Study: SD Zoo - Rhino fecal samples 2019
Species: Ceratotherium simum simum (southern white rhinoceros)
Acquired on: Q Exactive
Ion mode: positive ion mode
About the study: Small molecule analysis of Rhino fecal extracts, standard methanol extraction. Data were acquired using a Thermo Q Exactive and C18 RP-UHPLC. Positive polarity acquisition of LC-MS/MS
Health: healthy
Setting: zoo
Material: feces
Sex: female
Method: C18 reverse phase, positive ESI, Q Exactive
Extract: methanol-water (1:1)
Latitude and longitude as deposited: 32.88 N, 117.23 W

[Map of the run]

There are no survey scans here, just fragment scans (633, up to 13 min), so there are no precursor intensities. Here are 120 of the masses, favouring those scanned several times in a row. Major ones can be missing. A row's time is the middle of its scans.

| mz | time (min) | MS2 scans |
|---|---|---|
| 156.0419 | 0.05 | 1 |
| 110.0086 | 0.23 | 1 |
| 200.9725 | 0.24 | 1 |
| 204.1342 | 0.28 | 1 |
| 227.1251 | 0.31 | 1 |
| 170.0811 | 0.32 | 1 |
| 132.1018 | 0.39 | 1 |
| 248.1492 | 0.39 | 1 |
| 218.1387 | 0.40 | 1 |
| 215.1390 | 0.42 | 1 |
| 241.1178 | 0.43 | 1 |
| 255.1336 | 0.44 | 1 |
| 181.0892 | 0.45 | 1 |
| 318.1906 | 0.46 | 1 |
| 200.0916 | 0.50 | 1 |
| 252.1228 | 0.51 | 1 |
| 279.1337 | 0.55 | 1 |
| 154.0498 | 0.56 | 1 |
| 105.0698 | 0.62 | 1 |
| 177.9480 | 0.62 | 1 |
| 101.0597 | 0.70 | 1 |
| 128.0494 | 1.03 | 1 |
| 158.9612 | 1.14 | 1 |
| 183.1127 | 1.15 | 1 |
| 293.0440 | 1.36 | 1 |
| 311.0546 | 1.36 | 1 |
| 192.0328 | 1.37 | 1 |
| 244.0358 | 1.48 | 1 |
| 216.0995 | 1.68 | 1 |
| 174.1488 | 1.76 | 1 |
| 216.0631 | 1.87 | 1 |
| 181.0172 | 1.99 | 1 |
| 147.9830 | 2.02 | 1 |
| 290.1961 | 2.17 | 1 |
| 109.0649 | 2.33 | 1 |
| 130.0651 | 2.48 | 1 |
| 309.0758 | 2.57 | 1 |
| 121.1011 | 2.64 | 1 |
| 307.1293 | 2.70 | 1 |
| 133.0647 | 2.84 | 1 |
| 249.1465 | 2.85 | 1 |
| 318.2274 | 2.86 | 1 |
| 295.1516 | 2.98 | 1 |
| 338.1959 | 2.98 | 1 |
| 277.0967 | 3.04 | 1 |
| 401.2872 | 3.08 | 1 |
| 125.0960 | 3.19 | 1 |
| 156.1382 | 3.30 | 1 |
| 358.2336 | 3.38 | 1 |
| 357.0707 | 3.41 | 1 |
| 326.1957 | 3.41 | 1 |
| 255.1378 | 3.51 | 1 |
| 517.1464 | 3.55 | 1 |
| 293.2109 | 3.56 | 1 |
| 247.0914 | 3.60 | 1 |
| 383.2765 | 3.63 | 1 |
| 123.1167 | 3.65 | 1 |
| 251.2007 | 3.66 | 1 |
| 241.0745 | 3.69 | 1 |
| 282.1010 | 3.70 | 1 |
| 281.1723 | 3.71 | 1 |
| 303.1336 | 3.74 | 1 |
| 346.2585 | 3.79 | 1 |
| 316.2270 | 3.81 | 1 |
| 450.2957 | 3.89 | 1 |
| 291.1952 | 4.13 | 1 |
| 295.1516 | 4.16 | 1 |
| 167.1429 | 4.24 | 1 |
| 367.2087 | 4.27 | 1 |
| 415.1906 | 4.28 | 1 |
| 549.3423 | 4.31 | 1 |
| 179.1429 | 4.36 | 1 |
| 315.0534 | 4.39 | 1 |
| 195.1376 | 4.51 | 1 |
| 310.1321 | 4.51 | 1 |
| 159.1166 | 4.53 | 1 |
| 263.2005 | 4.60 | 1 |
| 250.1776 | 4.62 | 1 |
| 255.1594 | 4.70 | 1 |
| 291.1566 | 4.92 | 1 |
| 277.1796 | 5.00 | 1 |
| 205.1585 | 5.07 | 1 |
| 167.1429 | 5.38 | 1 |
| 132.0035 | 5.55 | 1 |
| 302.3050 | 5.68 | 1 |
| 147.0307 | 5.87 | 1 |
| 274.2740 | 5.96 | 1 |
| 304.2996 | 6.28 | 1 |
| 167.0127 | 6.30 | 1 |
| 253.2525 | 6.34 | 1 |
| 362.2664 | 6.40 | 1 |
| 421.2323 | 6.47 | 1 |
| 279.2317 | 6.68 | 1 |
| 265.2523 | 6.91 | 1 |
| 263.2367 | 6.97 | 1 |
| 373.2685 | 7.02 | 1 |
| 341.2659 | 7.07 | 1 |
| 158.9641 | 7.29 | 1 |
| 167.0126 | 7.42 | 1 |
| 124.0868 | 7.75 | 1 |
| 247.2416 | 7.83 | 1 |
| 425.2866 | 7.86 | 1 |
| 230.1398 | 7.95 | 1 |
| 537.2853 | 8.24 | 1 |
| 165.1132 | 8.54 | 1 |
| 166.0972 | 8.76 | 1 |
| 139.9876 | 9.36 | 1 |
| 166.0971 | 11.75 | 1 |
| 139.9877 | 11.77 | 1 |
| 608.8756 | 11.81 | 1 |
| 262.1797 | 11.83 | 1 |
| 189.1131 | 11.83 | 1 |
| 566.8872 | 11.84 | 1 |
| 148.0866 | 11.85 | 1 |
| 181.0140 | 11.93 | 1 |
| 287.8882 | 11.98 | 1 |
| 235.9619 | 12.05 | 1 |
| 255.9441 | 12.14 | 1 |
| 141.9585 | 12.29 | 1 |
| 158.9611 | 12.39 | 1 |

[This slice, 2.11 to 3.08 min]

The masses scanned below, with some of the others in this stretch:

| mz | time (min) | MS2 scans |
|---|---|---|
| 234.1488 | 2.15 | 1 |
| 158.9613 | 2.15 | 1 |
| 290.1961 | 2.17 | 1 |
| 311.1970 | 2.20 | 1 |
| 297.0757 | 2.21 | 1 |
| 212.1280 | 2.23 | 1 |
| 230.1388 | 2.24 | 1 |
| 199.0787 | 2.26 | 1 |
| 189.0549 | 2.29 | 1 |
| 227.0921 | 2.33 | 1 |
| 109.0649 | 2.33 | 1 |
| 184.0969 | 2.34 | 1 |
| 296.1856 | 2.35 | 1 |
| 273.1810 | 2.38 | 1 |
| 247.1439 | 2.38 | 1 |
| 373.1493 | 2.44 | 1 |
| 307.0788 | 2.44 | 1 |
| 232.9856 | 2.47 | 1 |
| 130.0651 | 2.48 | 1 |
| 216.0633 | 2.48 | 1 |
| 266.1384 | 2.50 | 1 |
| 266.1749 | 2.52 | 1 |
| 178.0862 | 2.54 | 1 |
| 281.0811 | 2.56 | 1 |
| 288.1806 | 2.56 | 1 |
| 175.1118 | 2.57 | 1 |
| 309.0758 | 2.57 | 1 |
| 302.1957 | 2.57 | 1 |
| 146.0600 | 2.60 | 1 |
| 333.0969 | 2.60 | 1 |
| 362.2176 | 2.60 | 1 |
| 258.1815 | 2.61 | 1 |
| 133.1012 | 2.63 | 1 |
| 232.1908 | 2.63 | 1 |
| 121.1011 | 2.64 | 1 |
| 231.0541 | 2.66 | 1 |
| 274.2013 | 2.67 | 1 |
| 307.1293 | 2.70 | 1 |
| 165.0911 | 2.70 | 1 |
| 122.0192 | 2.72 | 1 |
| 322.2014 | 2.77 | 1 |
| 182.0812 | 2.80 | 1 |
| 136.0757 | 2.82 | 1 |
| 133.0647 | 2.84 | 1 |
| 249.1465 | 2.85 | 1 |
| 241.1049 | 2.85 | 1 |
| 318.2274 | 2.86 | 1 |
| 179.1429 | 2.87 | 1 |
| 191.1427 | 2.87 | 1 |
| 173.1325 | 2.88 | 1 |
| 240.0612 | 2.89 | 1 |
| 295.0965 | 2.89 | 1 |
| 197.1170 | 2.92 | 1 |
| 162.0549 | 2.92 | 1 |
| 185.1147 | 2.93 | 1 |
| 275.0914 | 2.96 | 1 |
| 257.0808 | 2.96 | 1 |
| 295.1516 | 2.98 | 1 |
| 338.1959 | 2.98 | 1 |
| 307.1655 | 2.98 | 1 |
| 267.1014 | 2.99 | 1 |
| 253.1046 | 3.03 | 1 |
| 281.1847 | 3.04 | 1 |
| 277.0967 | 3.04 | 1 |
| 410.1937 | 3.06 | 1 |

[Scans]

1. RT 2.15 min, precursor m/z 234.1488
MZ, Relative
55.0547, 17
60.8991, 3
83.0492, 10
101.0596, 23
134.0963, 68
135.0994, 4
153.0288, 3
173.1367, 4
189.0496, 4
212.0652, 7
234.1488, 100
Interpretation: Composition C14H20NO2+; not identified further.
Peak assignments: m/z 55.0547 C4H7+; m/z 83.0492 C5H7O+; m/z 101.0596 C5H9O2+; m/z 134.0963 C9H12N+; m/z 234.1488 precursor
Chance of each structure: O=C(O)CCCC[n+]1ccc2c(c1)CCCC2 as [M]+ (in silico) (0.08); 4-(3,4-dihydro-1H-isoquinolin-2-yl)pentanoic acid, CC(CCC(=O)O)N1CCc2ccccc2C1 as [M+H]+ (0.03); O=C(O)CCCC[n+]1cccc2c1CCCC2 as [M]+ (in silico) (0.03); other (0.86)

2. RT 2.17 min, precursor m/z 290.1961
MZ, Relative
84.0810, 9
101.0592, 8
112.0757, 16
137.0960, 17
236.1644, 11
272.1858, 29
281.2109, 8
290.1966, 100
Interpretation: Ion C14H28NO5+, likely [M+H]+ of C14H27NO5; structure open.
Peak assignments: m/z 84.0810 C5H10N+; m/z 101.0592 C5H9O2+; m/z 112.0757 C6H10NO+; m/z 137.0960 C9H13O+; m/z 236.1644 C14H22NO2+; m/z 272.1858 C14H26NO4+; m/z 290.1966 precursor

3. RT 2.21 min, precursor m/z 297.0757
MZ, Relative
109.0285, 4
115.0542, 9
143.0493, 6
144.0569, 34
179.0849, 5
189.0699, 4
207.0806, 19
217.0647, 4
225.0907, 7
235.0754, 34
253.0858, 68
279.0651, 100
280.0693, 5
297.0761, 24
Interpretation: Ion C17H13O5+, likely [M+H]+ of C17H12O5; structure open. Class: Naphthalenes.
Peak assignments: m/z 109.0285 C6H5O2+; m/z 115.0542 C9H7+; m/z 143.0493 C10H7O+; m/z 144.0569 C10H8O+•; m/z 179.0849 C14H11+; m/z 189.0699 C15H9+; m/z 207.0806 C15H11O+; m/z 217.0647 C16H9O+; m/z 225.0907 C15H13O2+; m/z 235.0754 C16H11O2+; m/z 253.0858 C16H13O3+; m/z 279.0651 C17H11O4+; m/z 297.0761 precursor

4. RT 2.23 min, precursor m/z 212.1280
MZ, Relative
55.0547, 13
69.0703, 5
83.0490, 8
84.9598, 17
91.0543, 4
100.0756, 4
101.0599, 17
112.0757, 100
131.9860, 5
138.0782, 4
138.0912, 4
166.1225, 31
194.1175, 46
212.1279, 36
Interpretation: Composition C11H18NO3+; not identified further.
Peak assignments: m/z 55.0547 C4H7+; m/z 69.0703 C5H9+; m/z 83.0490 C5H7O+; m/z 91.0543 C7H7+; m/z 100.0756 C5H10NO+; m/z 101.0599 C5H9O2+; m/z 112.0757 C6H10NO+; m/z 138.0912 C8H12NO+; m/z 166.1225 C10H16NO+; m/z 194.1175 C11H16NO2+; m/z 212.1279 precursor

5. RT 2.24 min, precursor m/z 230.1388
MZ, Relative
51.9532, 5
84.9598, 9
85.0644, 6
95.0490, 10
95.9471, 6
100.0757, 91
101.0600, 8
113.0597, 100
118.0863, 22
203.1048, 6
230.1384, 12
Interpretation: Ion C11H20NO4+, likely [M+H]+ of C11H19NO4; structure open.
Peak assignments: m/z 85.0644 C5H9O+; m/z 95.0490 C6H7O+; m/z 100.0757 C5H10NO+; m/z 101.0600 C5H9O2+; m/z 113.0597 C6H9O2+; m/z 118.0863 C5H12NO2+; m/z 230.1384 precursor
Chance of each structure for C11H19NO4 [M+H]+: 3-methyl-2-(5-oxohexanoylamino)butanoic acid, CC(=O)CCCC(=O)NC(C(=O)O)C(C)C (0.07); CC(=CC(=O)NCCCCC(=O)O)CCO (in silico) (0.03); other (0.90)

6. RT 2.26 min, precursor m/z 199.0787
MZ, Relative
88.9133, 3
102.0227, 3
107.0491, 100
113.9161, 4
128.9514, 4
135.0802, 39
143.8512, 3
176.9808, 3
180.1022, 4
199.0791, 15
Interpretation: Ion C10H15O2S+, likely [M+H]+ of C10H14O2S; structure open. A better scan would help confirm this.
Peak assignments: m/z 107.0491 C7H7O+; m/z 135.0802 C9H11O+; m/z 199.0791 precursor

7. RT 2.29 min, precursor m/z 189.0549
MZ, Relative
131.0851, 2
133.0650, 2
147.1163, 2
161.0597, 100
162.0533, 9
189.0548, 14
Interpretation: Composition C11H9O3+; not identified further.
Peak assignments: m/z 161.0597 C10H9O2+; m/z 189.0548 precursor

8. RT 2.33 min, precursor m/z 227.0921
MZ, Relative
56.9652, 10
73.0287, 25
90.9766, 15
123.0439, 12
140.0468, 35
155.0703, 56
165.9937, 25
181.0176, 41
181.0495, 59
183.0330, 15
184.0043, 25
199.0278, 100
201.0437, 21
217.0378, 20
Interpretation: Composition C11H15O5+; not identified further. A better scan would help confirm this. Much of the strong signal is not assigned to this ion.

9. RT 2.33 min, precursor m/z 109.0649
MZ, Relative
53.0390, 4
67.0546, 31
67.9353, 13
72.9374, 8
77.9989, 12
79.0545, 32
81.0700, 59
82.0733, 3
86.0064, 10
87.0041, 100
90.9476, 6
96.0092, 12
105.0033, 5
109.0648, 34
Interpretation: Composition C7H9O+; not identified further. A better scan would help confirm this.

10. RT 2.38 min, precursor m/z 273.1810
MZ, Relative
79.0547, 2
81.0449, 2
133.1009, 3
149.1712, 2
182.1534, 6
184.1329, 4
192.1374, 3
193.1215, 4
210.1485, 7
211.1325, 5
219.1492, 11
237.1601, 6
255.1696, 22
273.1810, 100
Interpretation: Ion C13H25N2O4+, likely [M+H]+ of C13H24N2O4; structure open.
Peak assignments: m/z 79.0547 C6H7+; m/z 81.0449 C4H5N2+; m/z 133.1009 C10H13+; m/z 182.1534 C11H20NO+; m/z 184.1329 C10H18NO2+; m/z 192.1374 C12H18NO+; m/z 193.1215 C12H17O2+; m/z 210.1485 C12H20NO2+; m/z 211.1325 C12H19O3+; m/z 219.1492 C13H19N2O+; m/z 237.1601 C13H21N2O2+; m/z 255.1696 C13H23N2O3+; m/z 273.1810 precursor

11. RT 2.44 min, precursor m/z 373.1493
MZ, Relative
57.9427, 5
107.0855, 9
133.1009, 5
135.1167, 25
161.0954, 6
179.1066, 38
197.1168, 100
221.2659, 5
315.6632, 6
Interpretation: Ion C17H25O9+, likely [M+H]+ of C17H24O9; structure open.
Peak assignments: m/z 107.0855 C8H11+; m/z 133.1009 C10H13+; m/z 135.1167 C10H15+; m/z 161.0954 C11H13O+; m/z 179.1066 C11H15O2+; m/z 197.1168 C11H17O3+
Chance of each structure for C17H24O9 [M+H]+: CC1(C)CC(OC2OC(C(=O)O)C(O)C(O)C2O)CC2(C)OC(=O)C=C12 (in silico) (0.18); other (0.82)

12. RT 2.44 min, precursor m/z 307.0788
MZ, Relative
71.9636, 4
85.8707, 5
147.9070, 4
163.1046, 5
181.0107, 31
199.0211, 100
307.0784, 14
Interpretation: [M+Na]+ of C13H16O7; a weak lead is P-cresol glucuronide, Cc1ccc(OC2OC(C(=O)O)C(O)C(O)C2O)cc1 or something close to it. Class: Organooxygen compounds.
Peak assignments: m/z 181.0107 C6H6NaO5+; m/z 199.0211 C6H8NaO6+; m/z 307.0784 precursor
Chance of each structure for C13H16O7 [M+Na]+: P-cresol glucuronide, Cc1ccc(OC2OC(C(=O)O)C(O)C(O)C2O)cc1 (0.48); 3,4,5-trihydroxy-6-(3-methylphenoxy)oxane-2-carboxylic acid, Cc1cccc(OC2OC(C(=O)O)C(O)C(O)C2O)c1 (in silico) (0.03); other (0.49)

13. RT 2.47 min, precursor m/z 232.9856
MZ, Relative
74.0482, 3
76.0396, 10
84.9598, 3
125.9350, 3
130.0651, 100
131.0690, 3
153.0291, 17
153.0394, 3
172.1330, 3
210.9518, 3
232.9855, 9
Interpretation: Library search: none. Formula: undetermined. Neutral losses: SO3 to 153.0291. By mass alone: 153.0291 C6H5N2O3+.

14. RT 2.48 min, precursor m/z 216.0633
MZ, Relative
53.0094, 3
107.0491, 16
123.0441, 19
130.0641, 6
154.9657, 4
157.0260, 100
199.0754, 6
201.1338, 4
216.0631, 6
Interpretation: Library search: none. Tentative formulas, best first: C5H15NO6P+, score 0.10. By mass alone: 123.0441 C7H7O2+, 107.0491 C7H7O+.

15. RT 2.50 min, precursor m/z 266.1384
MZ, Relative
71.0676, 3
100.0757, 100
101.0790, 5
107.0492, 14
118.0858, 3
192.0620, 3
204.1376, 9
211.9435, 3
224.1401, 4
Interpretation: Composition C14H20NO4+; not identified further.
Peak assignments: m/z 100.0757 C5H10NO+; m/z 107.0492 C7H7O+; m/z 204.1376 C13H18NO+

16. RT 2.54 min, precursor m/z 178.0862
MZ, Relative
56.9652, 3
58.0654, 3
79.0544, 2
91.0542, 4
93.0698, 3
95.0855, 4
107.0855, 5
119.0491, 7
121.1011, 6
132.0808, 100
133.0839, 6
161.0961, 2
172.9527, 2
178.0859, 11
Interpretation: Ion C10H12NO2+, likely [M+H]+ of C10H11NO2; structure open.
Peak assignments: m/z 91.0542 C7H7+; m/z 95.0855 C7H11+; m/z 107.0855 C8H11+; m/z 119.0491 C8H7O+; m/z 132.0808 C9H10N+; m/z 178.0859 precursor
Chance of each structure for C10H11NO2 [M+H]+: 1,2,3,4-Tetrahydroisoquinoline-3-carboxylic acid, O=C(O)C1Cc2ccccc2CN1 (0.11); O=C(O)C1NCCc2ccccc21 (0.03); other (0.86)

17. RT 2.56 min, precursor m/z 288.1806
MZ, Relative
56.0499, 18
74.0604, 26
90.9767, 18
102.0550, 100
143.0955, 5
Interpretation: Ion C14H26NO5+, likely [M+H]+ of C14H25NO5; structure open. Class: Carboxylic acids and derivatives.
Peak assignments: m/z 56.0499 C3H6N+; m/z 74.0604 C3H8NO+; m/z 102.0550 C4H8NO2+

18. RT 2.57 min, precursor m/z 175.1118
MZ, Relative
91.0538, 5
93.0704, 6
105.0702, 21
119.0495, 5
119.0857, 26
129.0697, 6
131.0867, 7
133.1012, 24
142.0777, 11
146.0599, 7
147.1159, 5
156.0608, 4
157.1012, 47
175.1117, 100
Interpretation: Composition C12H15O+; not identified further.
Peak assignments: m/z 91.0538 C7H7+; m/z 93.0704 C7H9+; m/z 105.0702 C8H9+; m/z 119.0495 C8H7O+; m/z 119.0857 C9H11+; m/z 129.0697 C10H9+; m/z 133.1012 C10H13+; m/z 142.0777 C11H10+•; m/z 147.1159 C11H15+; m/z 157.1012 C12H13+; m/z 175.1117 precursor

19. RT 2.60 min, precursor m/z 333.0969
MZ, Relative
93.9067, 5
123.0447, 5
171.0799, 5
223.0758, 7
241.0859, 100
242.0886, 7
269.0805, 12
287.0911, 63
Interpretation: Ion C17H17O7+, likely [M+H]+ of C17H16O7; structure open.
Peak assignments: m/z 123.0447 C7H7O2+; m/z 171.0799 C12H11O+; m/z 223.0758 C15H11O2+; m/z 241.0859 C15H13O3+; m/z 269.0805 C16H13O4+; m/z 287.0911 C16H15O5+

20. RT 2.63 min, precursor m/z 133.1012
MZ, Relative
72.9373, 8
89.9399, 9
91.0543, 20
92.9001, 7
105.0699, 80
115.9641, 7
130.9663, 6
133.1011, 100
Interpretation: Ion C10H13+, likely [M+H-H2O]+ of C10H14O; structure open. A better scan would help confirm this.
Peak assignments: m/z 91.0543 C7H7+; m/z 105.0699 C8H9+; m/z 133.1011 precursor

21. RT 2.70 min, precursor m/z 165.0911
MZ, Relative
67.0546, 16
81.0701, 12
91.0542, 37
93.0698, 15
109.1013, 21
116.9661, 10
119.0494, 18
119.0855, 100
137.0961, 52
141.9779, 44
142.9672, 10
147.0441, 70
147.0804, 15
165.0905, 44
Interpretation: Composition C10H13O2+; not identified further.
Peak assignments: m/z 67.0546 C5H7+; m/z 81.0701 C6H9+; m/z 91.0542 C7H7+; m/z 93.0698 C7H9+; m/z 109.1013 C8H13+; m/z 119.0494 C8H7O+; m/z 119.0855 C9H11+; m/z 137.0961 C9H13O+; m/z 147.0804 C10H11O+; m/z 165.0905 precursor

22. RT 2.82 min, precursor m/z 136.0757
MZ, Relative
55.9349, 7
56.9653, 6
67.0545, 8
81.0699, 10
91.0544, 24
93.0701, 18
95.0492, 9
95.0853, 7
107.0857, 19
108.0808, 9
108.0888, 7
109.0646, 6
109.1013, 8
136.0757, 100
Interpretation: Composition C8H10NO+; not identified further.
Peak assignments: m/z 67.0545 C5H7+; m/z 81.0699 C6H9+; m/z 91.0544 C7H7+; m/z 93.0701 C7H9+; m/z 95.0492 C6H7O+; m/z 108.0808 C7H10N+; m/z 109.0646 C7H9O+; m/z 136.0757 precursor

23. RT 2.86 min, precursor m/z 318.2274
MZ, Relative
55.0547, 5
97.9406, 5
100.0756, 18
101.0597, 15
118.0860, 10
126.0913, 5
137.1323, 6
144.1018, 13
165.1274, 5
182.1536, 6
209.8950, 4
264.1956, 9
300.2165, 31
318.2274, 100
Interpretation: Ion C16H32NO5+, likely [M+H]+ of C16H31NO5; structure open.
Peak assignments: m/z 55.0547 C4H7+; m/z 100.0756 C5H10NO+; m/z 101.0597 C5H9O2+; m/z 118.0860 C5H12NO2+; m/z 126.0913 C7H12NO+; m/z 137.1323 C10H17+; m/z 144.1018 C7H14NO2+; m/z 165.1274 C11H17O+; m/z 182.1536 C11H20NO+; m/z 264.1956 C16H26NO2+; m/z 300.2165 C16H30NO4+; m/z 318.2274 precursor

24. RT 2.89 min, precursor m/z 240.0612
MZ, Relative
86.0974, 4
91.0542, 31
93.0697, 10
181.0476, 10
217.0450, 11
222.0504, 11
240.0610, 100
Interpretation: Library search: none. Formula: undetermined. Neutral losses: H2O to 222.0504. By mass alone: 93.0697 C7H9+, 91.0542 C7H7+. Commonly read as 91.0542 (benzyl or tropylium), though other structures fit.

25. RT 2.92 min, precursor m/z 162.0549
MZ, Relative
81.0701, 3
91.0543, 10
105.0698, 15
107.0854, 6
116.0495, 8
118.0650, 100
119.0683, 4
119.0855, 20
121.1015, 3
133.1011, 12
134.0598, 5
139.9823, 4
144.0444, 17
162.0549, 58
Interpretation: Ion C9H8NO2+, likely [M+H]+ of C9H7NO2; structure open.
Peak assignments: m/z 91.0543 C7H7+; m/z 116.0495 C8H6N+; m/z 118.0650 C8H8N+; m/z 134.0598 C8H8NO+; m/z 144.0444 C9H6NO+; m/z 162.0549 precursor
Chance of each structure for C9H7NO2 [M+H]+: Indole-3-carboxylic acid, O=C(O)c1c[nH]c2ccccc12 (0.15); other (0.85)

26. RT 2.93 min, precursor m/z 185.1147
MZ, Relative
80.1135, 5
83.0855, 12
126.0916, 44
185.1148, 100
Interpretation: Tentative composition C8H18NaO3+. Another ion of the same compound would help confirm this.

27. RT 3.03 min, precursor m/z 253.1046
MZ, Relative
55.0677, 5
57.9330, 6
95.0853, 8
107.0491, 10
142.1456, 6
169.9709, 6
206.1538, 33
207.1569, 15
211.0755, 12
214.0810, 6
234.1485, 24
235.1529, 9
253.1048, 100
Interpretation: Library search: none. Formula: undetermined. By mass alone: 95.0853 C7H11+.

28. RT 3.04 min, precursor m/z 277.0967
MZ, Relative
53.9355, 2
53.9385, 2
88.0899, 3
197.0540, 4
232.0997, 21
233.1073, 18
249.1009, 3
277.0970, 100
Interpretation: Ion C17H13N2O2+, likely [M+H]+ of C17H12N2O2; structure open.
Peak assignments: m/z 232.0997 C16H12N2+•; m/z 233.1073 C16H13N2+; m/z 277.0970 precursor

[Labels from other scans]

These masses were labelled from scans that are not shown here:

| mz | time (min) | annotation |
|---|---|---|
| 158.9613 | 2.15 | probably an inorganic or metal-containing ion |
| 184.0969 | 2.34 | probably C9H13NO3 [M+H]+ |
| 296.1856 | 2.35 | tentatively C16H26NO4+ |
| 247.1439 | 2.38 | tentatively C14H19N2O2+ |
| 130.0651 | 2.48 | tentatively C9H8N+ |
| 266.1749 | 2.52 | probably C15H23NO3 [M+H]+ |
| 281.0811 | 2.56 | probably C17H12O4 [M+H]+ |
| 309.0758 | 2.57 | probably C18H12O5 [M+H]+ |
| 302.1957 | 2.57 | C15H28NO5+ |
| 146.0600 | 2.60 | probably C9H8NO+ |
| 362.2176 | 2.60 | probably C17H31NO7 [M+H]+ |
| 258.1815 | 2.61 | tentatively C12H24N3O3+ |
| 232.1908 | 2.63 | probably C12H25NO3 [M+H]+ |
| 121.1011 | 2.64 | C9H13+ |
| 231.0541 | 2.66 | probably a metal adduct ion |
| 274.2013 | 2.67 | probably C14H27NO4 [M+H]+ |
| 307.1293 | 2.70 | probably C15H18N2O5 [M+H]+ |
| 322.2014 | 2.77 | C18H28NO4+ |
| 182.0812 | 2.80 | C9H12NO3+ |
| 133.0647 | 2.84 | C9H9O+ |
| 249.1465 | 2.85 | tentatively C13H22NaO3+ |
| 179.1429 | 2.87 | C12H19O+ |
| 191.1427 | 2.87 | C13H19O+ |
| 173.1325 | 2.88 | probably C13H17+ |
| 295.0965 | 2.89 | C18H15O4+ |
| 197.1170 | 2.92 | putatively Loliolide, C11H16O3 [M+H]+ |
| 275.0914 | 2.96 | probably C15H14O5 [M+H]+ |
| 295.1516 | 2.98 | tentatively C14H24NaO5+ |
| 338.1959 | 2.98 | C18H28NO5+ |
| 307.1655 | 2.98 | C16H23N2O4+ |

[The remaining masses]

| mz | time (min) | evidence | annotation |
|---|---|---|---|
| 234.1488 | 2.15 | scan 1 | C14H20NO2+ |
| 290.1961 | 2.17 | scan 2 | probably C14H27NO5 [M+H]+ |
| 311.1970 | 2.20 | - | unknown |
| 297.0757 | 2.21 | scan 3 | probably C17H12O5 [M+H]+ |
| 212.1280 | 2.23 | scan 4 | C11H18NO3+ |
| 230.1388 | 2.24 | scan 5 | probably C11H19NO4 [M+H]+ |
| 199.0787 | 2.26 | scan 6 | probably C10H14O2S [M+H]+ |
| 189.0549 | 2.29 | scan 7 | C11H9O3+ |
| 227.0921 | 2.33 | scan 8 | probably C11H15O5+ (the spectrum may be mixed) |
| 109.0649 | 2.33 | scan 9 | probably C7H9O+ |
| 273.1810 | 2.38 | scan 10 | probably C13H24N2O4 [M+H]+ |
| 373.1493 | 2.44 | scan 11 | probably C17H24O9 [M+H]+ |
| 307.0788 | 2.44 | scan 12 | tentatively P-cresol glucuronide or an isomer, C13H16O7 [M+Na]+ |
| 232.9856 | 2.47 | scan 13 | unknown |
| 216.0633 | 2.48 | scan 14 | unknown |
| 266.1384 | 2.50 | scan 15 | C14H20NO4+ |
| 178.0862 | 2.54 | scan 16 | probably C10H11NO2 [M+H]+ |
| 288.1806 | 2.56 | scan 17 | probably C14H25NO5 [M+H]+ |
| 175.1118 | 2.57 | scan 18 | C12H15O+ |
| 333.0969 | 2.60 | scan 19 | probably C17H16O7 [M+H]+ |
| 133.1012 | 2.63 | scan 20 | probably C10H14O [M+H-H2O]+ |
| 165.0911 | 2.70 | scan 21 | C10H13O2+ |
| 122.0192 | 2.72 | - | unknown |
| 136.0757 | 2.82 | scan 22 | C8H10NO+ |
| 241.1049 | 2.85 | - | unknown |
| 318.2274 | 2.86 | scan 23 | probably C16H31NO5 [M+H]+ |
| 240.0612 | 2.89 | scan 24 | unknown |
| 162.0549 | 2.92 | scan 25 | probably C9H7NO2 [M+H]+ |
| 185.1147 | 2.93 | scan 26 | tentatively C8H18NaO3+ |
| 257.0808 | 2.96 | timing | probably [M+H-H2O]+ of the molecule that gives 275.0914 (C15H14O5) |
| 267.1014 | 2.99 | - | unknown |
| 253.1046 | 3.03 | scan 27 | unknown |
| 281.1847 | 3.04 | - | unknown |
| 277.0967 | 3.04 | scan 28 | probably C17H12N2O2 [M+H]+ |
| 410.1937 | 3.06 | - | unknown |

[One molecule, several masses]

- At 2.96 min, 2 masses probably come from one molecule, C15H14O5: 275.0914 [M+H]+ and 257.0808 [M+H-H2O]+.